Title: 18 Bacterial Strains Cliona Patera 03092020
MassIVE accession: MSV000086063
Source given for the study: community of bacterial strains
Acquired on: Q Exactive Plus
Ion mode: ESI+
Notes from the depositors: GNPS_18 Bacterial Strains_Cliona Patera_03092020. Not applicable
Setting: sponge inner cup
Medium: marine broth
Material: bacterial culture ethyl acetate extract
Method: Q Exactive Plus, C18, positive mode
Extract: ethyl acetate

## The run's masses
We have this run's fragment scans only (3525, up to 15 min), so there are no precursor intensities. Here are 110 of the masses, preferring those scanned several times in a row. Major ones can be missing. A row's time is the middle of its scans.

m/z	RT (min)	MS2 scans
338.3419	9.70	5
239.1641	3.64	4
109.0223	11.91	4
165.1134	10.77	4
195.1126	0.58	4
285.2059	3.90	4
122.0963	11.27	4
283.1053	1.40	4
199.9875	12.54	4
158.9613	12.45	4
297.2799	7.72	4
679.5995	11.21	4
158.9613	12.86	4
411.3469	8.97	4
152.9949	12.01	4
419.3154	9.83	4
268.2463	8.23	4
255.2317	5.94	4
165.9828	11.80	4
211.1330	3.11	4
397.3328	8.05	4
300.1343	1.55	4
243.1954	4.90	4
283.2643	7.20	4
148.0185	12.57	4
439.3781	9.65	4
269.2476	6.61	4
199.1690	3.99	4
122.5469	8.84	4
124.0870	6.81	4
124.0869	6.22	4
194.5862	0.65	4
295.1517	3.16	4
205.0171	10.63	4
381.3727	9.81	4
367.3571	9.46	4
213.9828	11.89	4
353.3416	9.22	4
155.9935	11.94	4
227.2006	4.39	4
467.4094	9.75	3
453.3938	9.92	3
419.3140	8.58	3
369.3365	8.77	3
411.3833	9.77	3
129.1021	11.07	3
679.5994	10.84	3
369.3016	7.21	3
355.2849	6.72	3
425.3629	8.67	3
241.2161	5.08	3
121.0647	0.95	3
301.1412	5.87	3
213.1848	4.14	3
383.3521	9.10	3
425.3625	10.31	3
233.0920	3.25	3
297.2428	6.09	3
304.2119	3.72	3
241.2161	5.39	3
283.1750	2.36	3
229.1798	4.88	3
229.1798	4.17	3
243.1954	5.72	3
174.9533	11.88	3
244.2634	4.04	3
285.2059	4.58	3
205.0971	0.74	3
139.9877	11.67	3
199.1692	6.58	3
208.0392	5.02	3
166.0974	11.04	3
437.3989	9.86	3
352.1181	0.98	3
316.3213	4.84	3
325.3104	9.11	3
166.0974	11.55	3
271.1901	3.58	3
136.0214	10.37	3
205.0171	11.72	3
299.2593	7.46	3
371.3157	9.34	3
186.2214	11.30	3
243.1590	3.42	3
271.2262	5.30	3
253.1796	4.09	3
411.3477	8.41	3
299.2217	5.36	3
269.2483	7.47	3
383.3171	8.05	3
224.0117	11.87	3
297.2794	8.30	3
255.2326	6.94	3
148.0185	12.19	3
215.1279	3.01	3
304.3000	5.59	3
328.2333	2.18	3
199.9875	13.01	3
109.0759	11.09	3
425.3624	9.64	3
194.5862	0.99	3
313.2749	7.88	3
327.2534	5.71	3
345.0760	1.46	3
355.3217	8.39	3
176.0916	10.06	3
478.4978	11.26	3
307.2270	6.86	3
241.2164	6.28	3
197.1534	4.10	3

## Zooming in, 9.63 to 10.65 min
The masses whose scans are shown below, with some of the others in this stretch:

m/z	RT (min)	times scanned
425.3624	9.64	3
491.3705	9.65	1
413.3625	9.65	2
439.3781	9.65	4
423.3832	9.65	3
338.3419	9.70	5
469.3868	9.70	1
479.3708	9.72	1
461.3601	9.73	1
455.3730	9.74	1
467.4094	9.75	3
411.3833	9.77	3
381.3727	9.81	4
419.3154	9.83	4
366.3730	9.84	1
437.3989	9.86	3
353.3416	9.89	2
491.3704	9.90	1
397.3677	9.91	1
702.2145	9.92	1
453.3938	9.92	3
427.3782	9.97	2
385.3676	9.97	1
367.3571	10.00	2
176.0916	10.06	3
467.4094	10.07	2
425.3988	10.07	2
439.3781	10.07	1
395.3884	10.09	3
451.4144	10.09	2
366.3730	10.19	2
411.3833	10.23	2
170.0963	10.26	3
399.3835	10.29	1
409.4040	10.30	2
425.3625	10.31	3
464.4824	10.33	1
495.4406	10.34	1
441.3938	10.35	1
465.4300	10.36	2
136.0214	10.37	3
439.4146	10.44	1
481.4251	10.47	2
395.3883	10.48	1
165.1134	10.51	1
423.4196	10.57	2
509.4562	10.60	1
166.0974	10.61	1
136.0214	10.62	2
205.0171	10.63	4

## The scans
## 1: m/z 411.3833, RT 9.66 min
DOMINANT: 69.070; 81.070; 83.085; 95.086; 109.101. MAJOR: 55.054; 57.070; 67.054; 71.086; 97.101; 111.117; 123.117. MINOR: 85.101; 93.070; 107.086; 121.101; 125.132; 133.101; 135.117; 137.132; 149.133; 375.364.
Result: The ion is C26H51O3+. (p = 0.99).
Annotated peaks: 55.054 C4H7+; 57.070 C4H9+; 67.054 C5H7+; 69.070 C5H9+; 71.086 C5H11+; 81.070 C6H9+; 83.085 C6H11+; 85.101 C6H13+; 93.070 C7H9+; 95.086 C7H11+; 97.101 C7H13+; 107.086 C8H11+; 109.101 C8H13+; 111.117 C8H15+; 123.117 C9H15+; 125.132 C9H17+; 133.101 C10H13+; 135.117 C10H15+; 137.132 C10H17+; 149.133 C11H17+; 375.364 C26H47O+ (2 H2O lost)

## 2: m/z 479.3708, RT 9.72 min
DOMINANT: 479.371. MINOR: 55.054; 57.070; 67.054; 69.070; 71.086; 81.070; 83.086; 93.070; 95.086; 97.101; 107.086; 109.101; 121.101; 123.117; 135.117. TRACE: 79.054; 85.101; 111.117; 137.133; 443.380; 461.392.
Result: The ion is C27H52NaO5+. This ion alone may not settle the call. (p = 0.94).
Annotated peaks: 55.054 C4H7+; 57.070 C4H9+; 67.054 C5H7+; 69.070 C5H9+; 71.086 C5H11+; 79.054 C6H7+; 81.070 C6H9+; 83.086 C6H11+; 85.101 C6H13+; 93.070 C7H9+; 95.086 C7H11+; 97.101 C7H13+; 107.086 C8H11+; 109.101 C8H13+; 111.117 C8H15+; 123.117 C9H15+; 135.117 C10H15+; 137.133 C10H17+; 479.371 precursor

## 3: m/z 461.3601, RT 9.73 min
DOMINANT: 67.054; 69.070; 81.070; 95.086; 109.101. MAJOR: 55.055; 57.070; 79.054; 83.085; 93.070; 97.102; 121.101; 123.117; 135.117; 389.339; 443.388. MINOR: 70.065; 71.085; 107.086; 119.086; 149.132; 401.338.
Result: Mass differences fit C2H4O2 to 401.338. Low-mass fragments fit 149.132 C11H17+, 135.117 C10H15+, 123.117 C9H15+, 119.086 C9H11+, 109.101 C8H13+, 107.086 C8H11+, 97.102 C7H13+, 95.086 C7H11+, 93.070 C7H9+, 83.085 C6H11+, 81.070 C6H9+, 79.054 C6H7+, 71.085 C5H11+, 70.065 C4H8N+, 69.070 C5H9+, 67.054 C5H7+, 57.070 C4H9+, 55.055 C4H7+. Tentative formulas, best first: C24H49N2O6+, score 0.14. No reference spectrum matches.

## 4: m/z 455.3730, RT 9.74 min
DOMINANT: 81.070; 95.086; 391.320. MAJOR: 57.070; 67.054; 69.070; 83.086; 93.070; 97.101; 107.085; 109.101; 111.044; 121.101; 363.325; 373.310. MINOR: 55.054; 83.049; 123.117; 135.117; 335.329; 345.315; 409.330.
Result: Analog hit: MG 24:1 | [M+H]+ | delta +13.9793 | +O -H2. 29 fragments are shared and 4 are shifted. Formula C27H50O5, [M+H]+. Treat the relationship as a lead only.
Annotated peaks: 55.054 C4H7+; 57.070 C4H9+; 67.054 C5H7+; 69.070 C5H9+; 81.070 C6H9+; 83.049 C5H7O+; 83.086 C6H11+; 93.070 C7H9+; 95.086 C7H11+; 97.101 C7H13+; 107.085 C8H11+; 109.101 C8H13+; 111.044 C6H7O2+; 123.117 C9H15+; 135.117 C10H15+

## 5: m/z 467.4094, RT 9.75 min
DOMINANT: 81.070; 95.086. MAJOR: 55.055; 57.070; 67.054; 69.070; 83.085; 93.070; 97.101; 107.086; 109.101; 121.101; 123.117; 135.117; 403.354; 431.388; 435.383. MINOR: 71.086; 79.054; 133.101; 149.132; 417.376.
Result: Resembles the [M+H]+ spectrum of MG 24:1 (m/z 441.3938); the precursor differs by +C2H2. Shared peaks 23, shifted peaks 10. That gives C29H54O4 ([M+H]+). The formula is firmer than the structure.
Annotated peaks: 55.055 C4H7+; 57.070 C4H9+; 67.054 C5H7+; 69.070 C5H9+; 71.086 C5H11+; 79.054 C6H7+; 81.070 C6H9+; 83.085 C6H11+; 93.070 C7H9+; 95.086 C7H11+; 97.101 C7H13+; 107.086 C8H11+; 109.101 C8H13+; 123.117 C9H15+; 133.101 C10H13+; 135.117 C10H15+; 149.132 C11H17+

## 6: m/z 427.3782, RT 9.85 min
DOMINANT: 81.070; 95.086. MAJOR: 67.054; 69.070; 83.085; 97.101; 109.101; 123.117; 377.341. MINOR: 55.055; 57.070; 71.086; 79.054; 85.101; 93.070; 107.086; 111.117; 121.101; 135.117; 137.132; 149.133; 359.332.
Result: Likely formula C26H50O4 ([M+H]+, ion C26H51O4+). (p = 0.94).
Annotated peaks: 55.055 C4H7+; 57.070 C4H9+; 67.054 C5H7+; 69.070 C5H9+; 71.086 C5H11+; 79.054 C6H7+; 81.070 C6H9+; 83.085 C6H11+; 85.101 C6H13+; 93.070 C7H9+; 95.086 C7H11+; 97.101 C7H13+; 107.086 C8H11+; 109.101 C8H13+; 111.117 C8H15+; 123.117 C9H15+; 135.117 C10H15+; 137.132 C10H17+; 149.133 C11H17+; 359.332 C25H43O+; 377.341 C25H45O2+
Candidates for C26H50O4 [M+H]+, with the chance of each: 0.46 Hexacosanedioate, O=C(O)CCCCCCCCCCCCCCCCCCCCCCCCC(=O)O; 0.54 not listed

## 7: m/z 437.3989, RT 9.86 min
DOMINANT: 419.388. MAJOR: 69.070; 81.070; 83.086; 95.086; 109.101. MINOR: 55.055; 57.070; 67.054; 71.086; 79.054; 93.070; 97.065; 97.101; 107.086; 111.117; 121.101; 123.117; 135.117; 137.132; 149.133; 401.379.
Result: The ion is C28H53O3+. (p = 0.97). Class: Fatty Acyls.
Annotated peaks: 55.055 C4H7+; 57.070 C4H9+; 67.054 C5H7+; 69.070 C5H9+; 71.086 C5H11+; 79.054 C6H7+; 81.070 C6H9+; 83.086 C6H11+; 93.070 C7H9+; 95.086 C7H11+; 97.065 C6H9O+; 97.101 C7H13+; 107.086 C8H11+; 109.101 C8H13+; 111.117 C8H15+; 123.117 C9H15+; 135.117 C10H15+; 137.132 C10H17+; 149.133 C11H17+; 401.379 C28H49O+ (2 H2O lost); 419.388 C28H51O2+ (H2O lost)

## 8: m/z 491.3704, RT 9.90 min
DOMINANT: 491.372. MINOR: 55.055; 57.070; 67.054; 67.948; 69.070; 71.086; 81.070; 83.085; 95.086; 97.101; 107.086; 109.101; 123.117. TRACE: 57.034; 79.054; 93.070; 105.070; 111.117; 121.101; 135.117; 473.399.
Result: The ion is C30H51O5+. (p = 1.00).
Annotated peaks: 55.055 C4H7+; 57.034 C3H5O+; 57.070 C4H9+; 67.054 C5H7+; 69.070 C5H9+; 71.086 C5H11+; 79.054 C6H7+; 81.070 C6H9+; 83.085 C6H11+; 93.070 C7H9+; 95.086 C7H11+; 97.101 C7H13+; 105.070 C8H9+; 107.086 C8H11+; 109.101 C8H13+; 111.117 C8H15+; 123.117 C9H15+; 135.117 C10H15+; 491.372 precursor

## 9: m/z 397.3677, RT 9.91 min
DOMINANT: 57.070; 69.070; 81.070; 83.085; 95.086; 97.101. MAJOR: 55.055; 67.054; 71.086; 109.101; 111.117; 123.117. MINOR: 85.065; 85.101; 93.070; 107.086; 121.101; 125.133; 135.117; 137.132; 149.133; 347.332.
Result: The ion is C25H49O3+. (p = 1.00).
Annotated peaks: 55.055 C4H7+; 57.070 C4H9+; 67.054 C5H7+; 69.070 C5H9+; 71.086 C5H11+; 81.070 C6H9+; 83.085 C6H11+; 85.065 C5H9O+; 85.101 C6H13+; 93.070 C7H9+; 95.086 C7H11+; 97.101 C7H13+; 107.086 C8H11+; 109.101 C8H13+; 111.117 C8H15+; 123.117 C9H15+; 125.133 C9H17+; 135.117 C10H15+; 137.132 C10H17+; 149.133 C11H17+; 347.332 C24H43O+

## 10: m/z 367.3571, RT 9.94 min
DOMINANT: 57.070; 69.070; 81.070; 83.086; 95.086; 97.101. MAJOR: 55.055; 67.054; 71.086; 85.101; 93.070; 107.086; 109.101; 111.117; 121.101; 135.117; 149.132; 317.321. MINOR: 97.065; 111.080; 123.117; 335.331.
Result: The ion is C24H47O2+. (p = 1.00). Class: Fatty Acyls.
Annotated peaks: 55.055 C4H7+; 57.070 C4H9+; 67.054 C5H7+; 69.070 C5H9+; 71.086 C5H11+; 81.070 C6H9+; 83.086 C6H11+; 85.101 C6H13+; 93.070 C7H9+; 95.086 C7H11+; 97.065 C6H9O+; 97.101 C7H13+; 107.086 C8H11+; 109.101 C8H13+; 111.080 C7H11O+; 111.117 C8H15+; 123.117 C9H15+; 135.117 C10H15+; 149.132 C11H17+; 317.321 C23H41+; 335.331 C23H43O+ (CH4O lost)

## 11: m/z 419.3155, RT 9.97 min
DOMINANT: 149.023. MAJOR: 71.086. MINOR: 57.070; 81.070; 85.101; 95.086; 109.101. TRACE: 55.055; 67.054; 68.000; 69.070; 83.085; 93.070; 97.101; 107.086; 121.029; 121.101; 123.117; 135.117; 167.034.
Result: Formula only (level 4): ion C26H43O4+; adduct uncertain.
Annotated peaks: 57.070 C4H9+; 67.054 C5H7+; 71.086 C5H11+; 81.070 C6H9+; 85.101 C6H13+; 95.086 C7H11+; 109.101 C8H13+; 149.023 C8H5O3+

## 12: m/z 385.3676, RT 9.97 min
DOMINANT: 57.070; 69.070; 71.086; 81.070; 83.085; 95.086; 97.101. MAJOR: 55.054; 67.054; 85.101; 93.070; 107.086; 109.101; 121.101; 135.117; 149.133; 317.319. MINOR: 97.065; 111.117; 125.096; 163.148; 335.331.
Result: Likely formula C24H48O3 ([M+H]+, ion C24H49O3+). (p = 0.99). Class: Fatty Acyls.
Annotated peaks: 55.054 C4H7+; 57.070 C4H9+; 67.054 C5H7+; 69.070 C5H9+; 71.086 C5H11+; 81.070 C6H9+; 83.085 C6H11+; 85.101 C6H13+; 93.070 C7H9+; 95.086 C7H11+; 97.065 C6H9O+; 97.101 C7H13+; 107.086 C8H11+; 109.101 C8H13+; 111.117 C8H15+; 125.096 C8H13O+; 135.117 C10H15+; 149.133 C11H17+; 163.148 C12H19+; 317.319 C23H41+; 335.331 C23H43O+

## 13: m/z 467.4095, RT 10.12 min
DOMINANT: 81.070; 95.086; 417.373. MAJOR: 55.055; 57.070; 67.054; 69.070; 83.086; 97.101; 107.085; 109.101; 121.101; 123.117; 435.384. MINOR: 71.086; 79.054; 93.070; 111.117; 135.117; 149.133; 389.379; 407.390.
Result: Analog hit: MG 24:1 | [M+H]+ | delta +26.0157 | +C2H2. (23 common, 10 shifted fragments) Formula C29H54O4, [M+H]+. The formula is firmer than the structure.
Annotated peaks: 55.055 C4H7+; 57.070 C4H9+; 67.054 C5H7+; 69.070 C5H9+; 71.086 C5H11+; 79.054 C6H7+; 81.070 C6H9+; 83.086 C6H11+; 93.070 C7H9+; 95.086 C7H11+; 97.101 C7H13+; 107.085 C8H11+; 109.101 C8H13+; 111.117 C8H15+; 123.117 C9H15+; 135.117 C10H15+; 149.133 C11H17+

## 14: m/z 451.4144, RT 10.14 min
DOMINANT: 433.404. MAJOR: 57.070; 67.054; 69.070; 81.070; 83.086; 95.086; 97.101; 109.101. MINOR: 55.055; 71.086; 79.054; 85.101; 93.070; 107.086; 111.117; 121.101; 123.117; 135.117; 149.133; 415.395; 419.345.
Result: The ion is C29H55O3+. (p = 0.92).
Annotated peaks: 55.055 C4H7+; 57.070 C4H9+; 67.054 C5H7+; 69.070 C5H9+; 71.086 C5H11+; 79.054 C6H7+; 81.070 C6H9+; 83.086 C6H11+; 85.101 C6H13+; 93.070 C7H9+; 95.086 C7H11+; 97.101 C7H13+; 107.086 C8H11+; 109.101 C8H13+; 111.117 C8H15+; 123.117 C9H15+; 135.117 C10H15+; 149.133 C11H17+; 415.395 C29H51O+ (2 H2O lost); 433.404 C29H53O2+ (H2O lost)

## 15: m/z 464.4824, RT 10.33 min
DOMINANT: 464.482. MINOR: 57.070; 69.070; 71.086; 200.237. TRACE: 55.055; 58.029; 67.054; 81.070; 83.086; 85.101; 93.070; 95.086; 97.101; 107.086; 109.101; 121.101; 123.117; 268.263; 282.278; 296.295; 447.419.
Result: Likely formula C31H61NO ([M+H]+, ion C31H62NO+). (p = 0.96). Class: Fatty Acyls.
Annotated peaks: 55.055 C4H7+; 57.070 C4H9+; 58.029 C2H4NO+; 67.054 C5H7+; 69.070 C5H9+; 71.086 C5H11+; 81.070 C6H9+; 83.086 C6H11+; 85.101 C6H13+; 93.070 C7H9+; 95.086 C7H11+; 97.101 C7H13+; 107.086 C8H11+; 109.101 C8H13+; 123.117 C9H15+; 200.237 C13H30N+; 268.263 C17H34NO+ (C14H28 lost); 282.278 C18H36NO+ (C13H26 lost); 296.295 C19H38NO+ (C12H24 lost); 464.482 precursor
Candidates for C31H61NO [M+H]+, with the chance of each: 0.13 N-dodecyl-N-methyloctadec-9-enamide, CCCCCCCCC=CCCCCCCCC(=O)N(C)CCCCCCCCCCCC; 0.11 CCCCCCC=CCCCCCCCCCC(=O)NCCCCCCCCCCCCC (in silico); 0.76 not listed

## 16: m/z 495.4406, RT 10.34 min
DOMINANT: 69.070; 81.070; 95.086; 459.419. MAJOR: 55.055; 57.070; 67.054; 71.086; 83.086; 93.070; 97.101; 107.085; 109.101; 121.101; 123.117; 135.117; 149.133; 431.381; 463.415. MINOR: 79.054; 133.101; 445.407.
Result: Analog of MG 24:1; mass difference +54.0470, +C4H6. 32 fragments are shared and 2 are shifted. That gives C31H58O4 ([M+H]+). The link is tentative.
Annotated peaks: 55.055 C4H7+; 57.070 C4H9+; 67.054 C5H7+; 69.070 C5H9+; 71.086 C5H11+; 79.054 C6H7+; 81.070 C6H9+; 83.086 C6H11+; 93.070 C7H9+; 95.086 C7H11+; 97.101 C7H13+; 107.085 C8H11+; 109.101 C8H13+; 123.117 C9H15+; 133.101 C10H13+; 135.117 C10H15+; 149.133 C11H17+

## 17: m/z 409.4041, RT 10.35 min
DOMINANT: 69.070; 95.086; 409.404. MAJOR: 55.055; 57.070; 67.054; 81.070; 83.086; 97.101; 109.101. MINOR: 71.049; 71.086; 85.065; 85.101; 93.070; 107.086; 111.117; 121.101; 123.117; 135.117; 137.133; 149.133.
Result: Likely formula C27H52O2 ([M+H]+, ion C27H53O2+). (p = 0.87).
Annotated peaks: 55.055 C4H7+; 57.070 C4H9+; 67.054 C5H7+; 69.070 C5H9+; 71.049 C4H7O+; 71.086 C5H11+; 81.070 C6H9+; 83.086 C6H11+; 85.065 C5H9O+; 85.101 C6H13+; 93.070 C7H9+; 95.086 C7H11+; 97.101 C7H13+; 107.086 C8H11+; 109.101 C8H13+; 111.117 C8H15+; 123.117 C9H15+; 135.117 C10H15+; 137.133 C10H17+; 149.133 C11H17+; 409.404 precursor

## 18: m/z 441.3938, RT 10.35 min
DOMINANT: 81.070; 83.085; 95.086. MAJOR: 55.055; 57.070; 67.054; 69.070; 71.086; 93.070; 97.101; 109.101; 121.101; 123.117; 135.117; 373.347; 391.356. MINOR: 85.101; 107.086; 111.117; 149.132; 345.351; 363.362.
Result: Likely formula C27H52O4 ([M+H]+, ion C27H53O4+). (p = 0.97). Class: Fatty Acyls.
Annotated peaks: 55.055 C4H7+; 57.070 C4H9+; 67.054 C5H7+; 69.070 C5H9+; 71.086 C5H11+; 81.070 C6H9+; 83.085 C6H11+; 85.101 C6H13+; 93.070 C7H9+; 95.086 C7H11+; 97.101 C7H13+; 107.086 C8H11+; 109.101 C8H13+; 111.117 C8H15+; 123.117 C9H15+; 135.117 C10H15+; 149.132 C11H17+; 345.351 C25H45+; 363.362 C25H47O+ (C2H6O3 lost); 373.347 C26H45O+; 391.356 C26H47O2+

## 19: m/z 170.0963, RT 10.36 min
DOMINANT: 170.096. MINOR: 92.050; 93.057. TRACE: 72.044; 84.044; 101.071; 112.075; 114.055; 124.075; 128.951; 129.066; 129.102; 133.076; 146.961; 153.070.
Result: The ion is C12H12N+. (p = 1.00). Class: Benzene and substituted derivatives.
Annotated peaks: 92.050 C6H6N+ (C6H6 lost); 93.057 C6H7N+•; 153.070 C12H9+ (NH3 lost); 170.096 precursor

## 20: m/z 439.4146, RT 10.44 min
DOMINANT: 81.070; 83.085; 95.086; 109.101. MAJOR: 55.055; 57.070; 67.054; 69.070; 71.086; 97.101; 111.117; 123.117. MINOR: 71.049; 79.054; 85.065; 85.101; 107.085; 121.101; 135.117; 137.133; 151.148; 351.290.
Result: Likely formula C28H54O3 ([M+H]+, ion C28H55O3+). (p = 0.74). Class: Fatty Acyls.
Annotated peaks: 55.055 C4H7+; 57.070 C4H9+; 67.054 C5H7+; 69.070 C5H9+; 71.049 C4H7O+; 71.086 C5H11+; 79.054 C6H7+; 81.070 C6H9+; 83.085 C6H11+; 85.065 C5H9O+; 85.101 C6H13+; 95.086 C7H11+; 97.101 C7H13+; 107.085 C8H11+; 109.101 C8H13+; 111.117 C8H15+; 123.117 C9H15+; 135.117 C10H15+; 137.133 C10H17+; 151.148 C11H19+

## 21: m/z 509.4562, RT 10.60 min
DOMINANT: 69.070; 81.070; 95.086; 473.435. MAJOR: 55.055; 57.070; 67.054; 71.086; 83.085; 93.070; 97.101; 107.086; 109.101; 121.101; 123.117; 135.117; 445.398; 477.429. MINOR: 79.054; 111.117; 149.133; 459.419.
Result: The ion is C32H61O4+. (p = 0.98). Class: Fatty Acyls.
Annotated peaks: 55.055 C4H7+; 57.070 C4H9+; 67.054 C5H7+; 69.070 C5H9+; 71.086 C5H11+; 79.054 C6H7+; 81.070 C6H9+; 83.085 C6H11+; 93.070 C7H9+; 95.086 C7H11+; 97.101 C7H13+; 107.086 C8H11+; 109.101 C8H13+; 111.117 C8H15+; 123.117 C9H15+; 135.117 C10H15+; 149.133 C11H17+; 459.419 C31H55O2+; 473.435 C32H57O2+ (2 H2O lost); 477.429 C31H57O3+ (CH4O lost)

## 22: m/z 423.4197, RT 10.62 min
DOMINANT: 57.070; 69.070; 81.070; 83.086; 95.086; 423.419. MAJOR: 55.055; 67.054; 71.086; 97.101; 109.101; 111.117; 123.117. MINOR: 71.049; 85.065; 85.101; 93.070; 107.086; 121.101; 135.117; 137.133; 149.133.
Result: Level 3: related to FA 22:1, with +C6H12 (+84.0939 Da). 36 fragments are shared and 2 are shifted. Formula C28H54O2, [M+H]+. Suggests C6H12 more (longer chain).
Annotated peaks: 55.055 C4H7+; 57.070 C4H9+; 67.054 C5H7+; 69.070 C5H9+; 71.049 C4H7O+; 71.086 C5H11+; 81.070 C6H9+; 83.086 C6H11+; 85.065 C5H9O+; 85.101 C6H13+; 93.070 C7H9+; 95.086 C7H11+; 97.101 C7H13+; 107.086 C8H11+; 109.101 C8H13+; 111.117 C8H15+; 123.117 C9H15+; 135.117 C10H15+; 137.133 C10H17+; 149.133 C11H17+; 423.419 precursor

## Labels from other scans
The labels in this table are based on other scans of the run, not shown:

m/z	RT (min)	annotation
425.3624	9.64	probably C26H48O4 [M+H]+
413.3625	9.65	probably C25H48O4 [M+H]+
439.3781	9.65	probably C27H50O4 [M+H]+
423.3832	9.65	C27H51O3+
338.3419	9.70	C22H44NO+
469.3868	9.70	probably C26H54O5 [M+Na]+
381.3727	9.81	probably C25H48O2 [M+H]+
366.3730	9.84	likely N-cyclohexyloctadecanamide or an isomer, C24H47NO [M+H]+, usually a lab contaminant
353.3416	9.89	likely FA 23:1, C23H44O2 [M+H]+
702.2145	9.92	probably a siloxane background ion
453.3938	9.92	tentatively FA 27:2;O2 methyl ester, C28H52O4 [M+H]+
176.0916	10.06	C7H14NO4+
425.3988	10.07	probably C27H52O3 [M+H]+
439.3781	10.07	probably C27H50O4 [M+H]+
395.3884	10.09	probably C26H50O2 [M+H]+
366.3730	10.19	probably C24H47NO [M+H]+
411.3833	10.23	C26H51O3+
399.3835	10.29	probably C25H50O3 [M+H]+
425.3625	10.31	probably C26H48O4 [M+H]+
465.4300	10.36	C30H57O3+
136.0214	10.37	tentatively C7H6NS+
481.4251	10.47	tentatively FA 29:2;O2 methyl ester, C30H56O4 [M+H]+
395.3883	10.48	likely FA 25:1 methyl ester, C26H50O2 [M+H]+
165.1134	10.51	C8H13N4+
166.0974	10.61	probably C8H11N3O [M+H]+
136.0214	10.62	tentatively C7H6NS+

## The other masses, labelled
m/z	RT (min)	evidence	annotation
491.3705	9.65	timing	probably [M+2Na-H]+ of the molecule that gives 469.3868 (C26H54O5)
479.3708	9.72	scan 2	probably C27H52NaO5+
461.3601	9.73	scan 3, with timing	probably [M+Na]+ of the molecule that gives 439.3781 (C27H50O4)
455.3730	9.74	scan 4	probably C27H50O5 [M+H]+
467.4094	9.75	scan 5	probably C29H54O4 [M+H]+
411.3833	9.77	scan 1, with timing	probably [M+H-2H2O]+ of the molecule that gives 469.3868 (C26H54O5)
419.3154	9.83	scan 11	C26H43O4+
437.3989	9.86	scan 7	C28H53O3+
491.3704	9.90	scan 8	C30H51O5+
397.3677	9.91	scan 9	C25H49O3+
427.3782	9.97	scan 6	probably C26H50O4 [M+H]+
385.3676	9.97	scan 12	probably C24H48O3 [M+H]+
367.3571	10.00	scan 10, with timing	probably [M+H-H2O]+ of the molecule that gives 385.3676 (C24H48O3)
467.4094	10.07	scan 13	probably C29H54O4 [M+H]+
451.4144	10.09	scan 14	C29H55O3+
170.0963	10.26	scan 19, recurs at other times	C12H12N+ (perhaps background, or a peak's tail)
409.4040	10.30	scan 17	probably C27H52O2 [M+H]+
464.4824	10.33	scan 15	probably C31H61NO [M+H]+
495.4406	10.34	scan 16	probably C31H58O4 [M+H]+
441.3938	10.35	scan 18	probably C27H52O4 [M+H]+
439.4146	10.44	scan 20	probably C28H54O3 [M+H]+
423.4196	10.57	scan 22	probably C28H54O2 [M+H]+
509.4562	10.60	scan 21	C32H61O4+
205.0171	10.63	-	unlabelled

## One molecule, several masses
- At 9.65 min, 2 masses probably come from one molecule, C27H50O4: 439.3781 [M+H]+ and 461.3601 [M+Na]+.
- At 9.70 min, 3 masses probably come from one molecule, C26H54O5: 469.3868 [M+Na]+, 411.3833 [M+H-2H2O]+ and 491.3705 [M+2Na-H]+.
- At 9.97 min, 2 masses probably come from one molecule, C24H48O3: 385.3676 [M+H]+ and 367.3571 [M+H-H2O]+.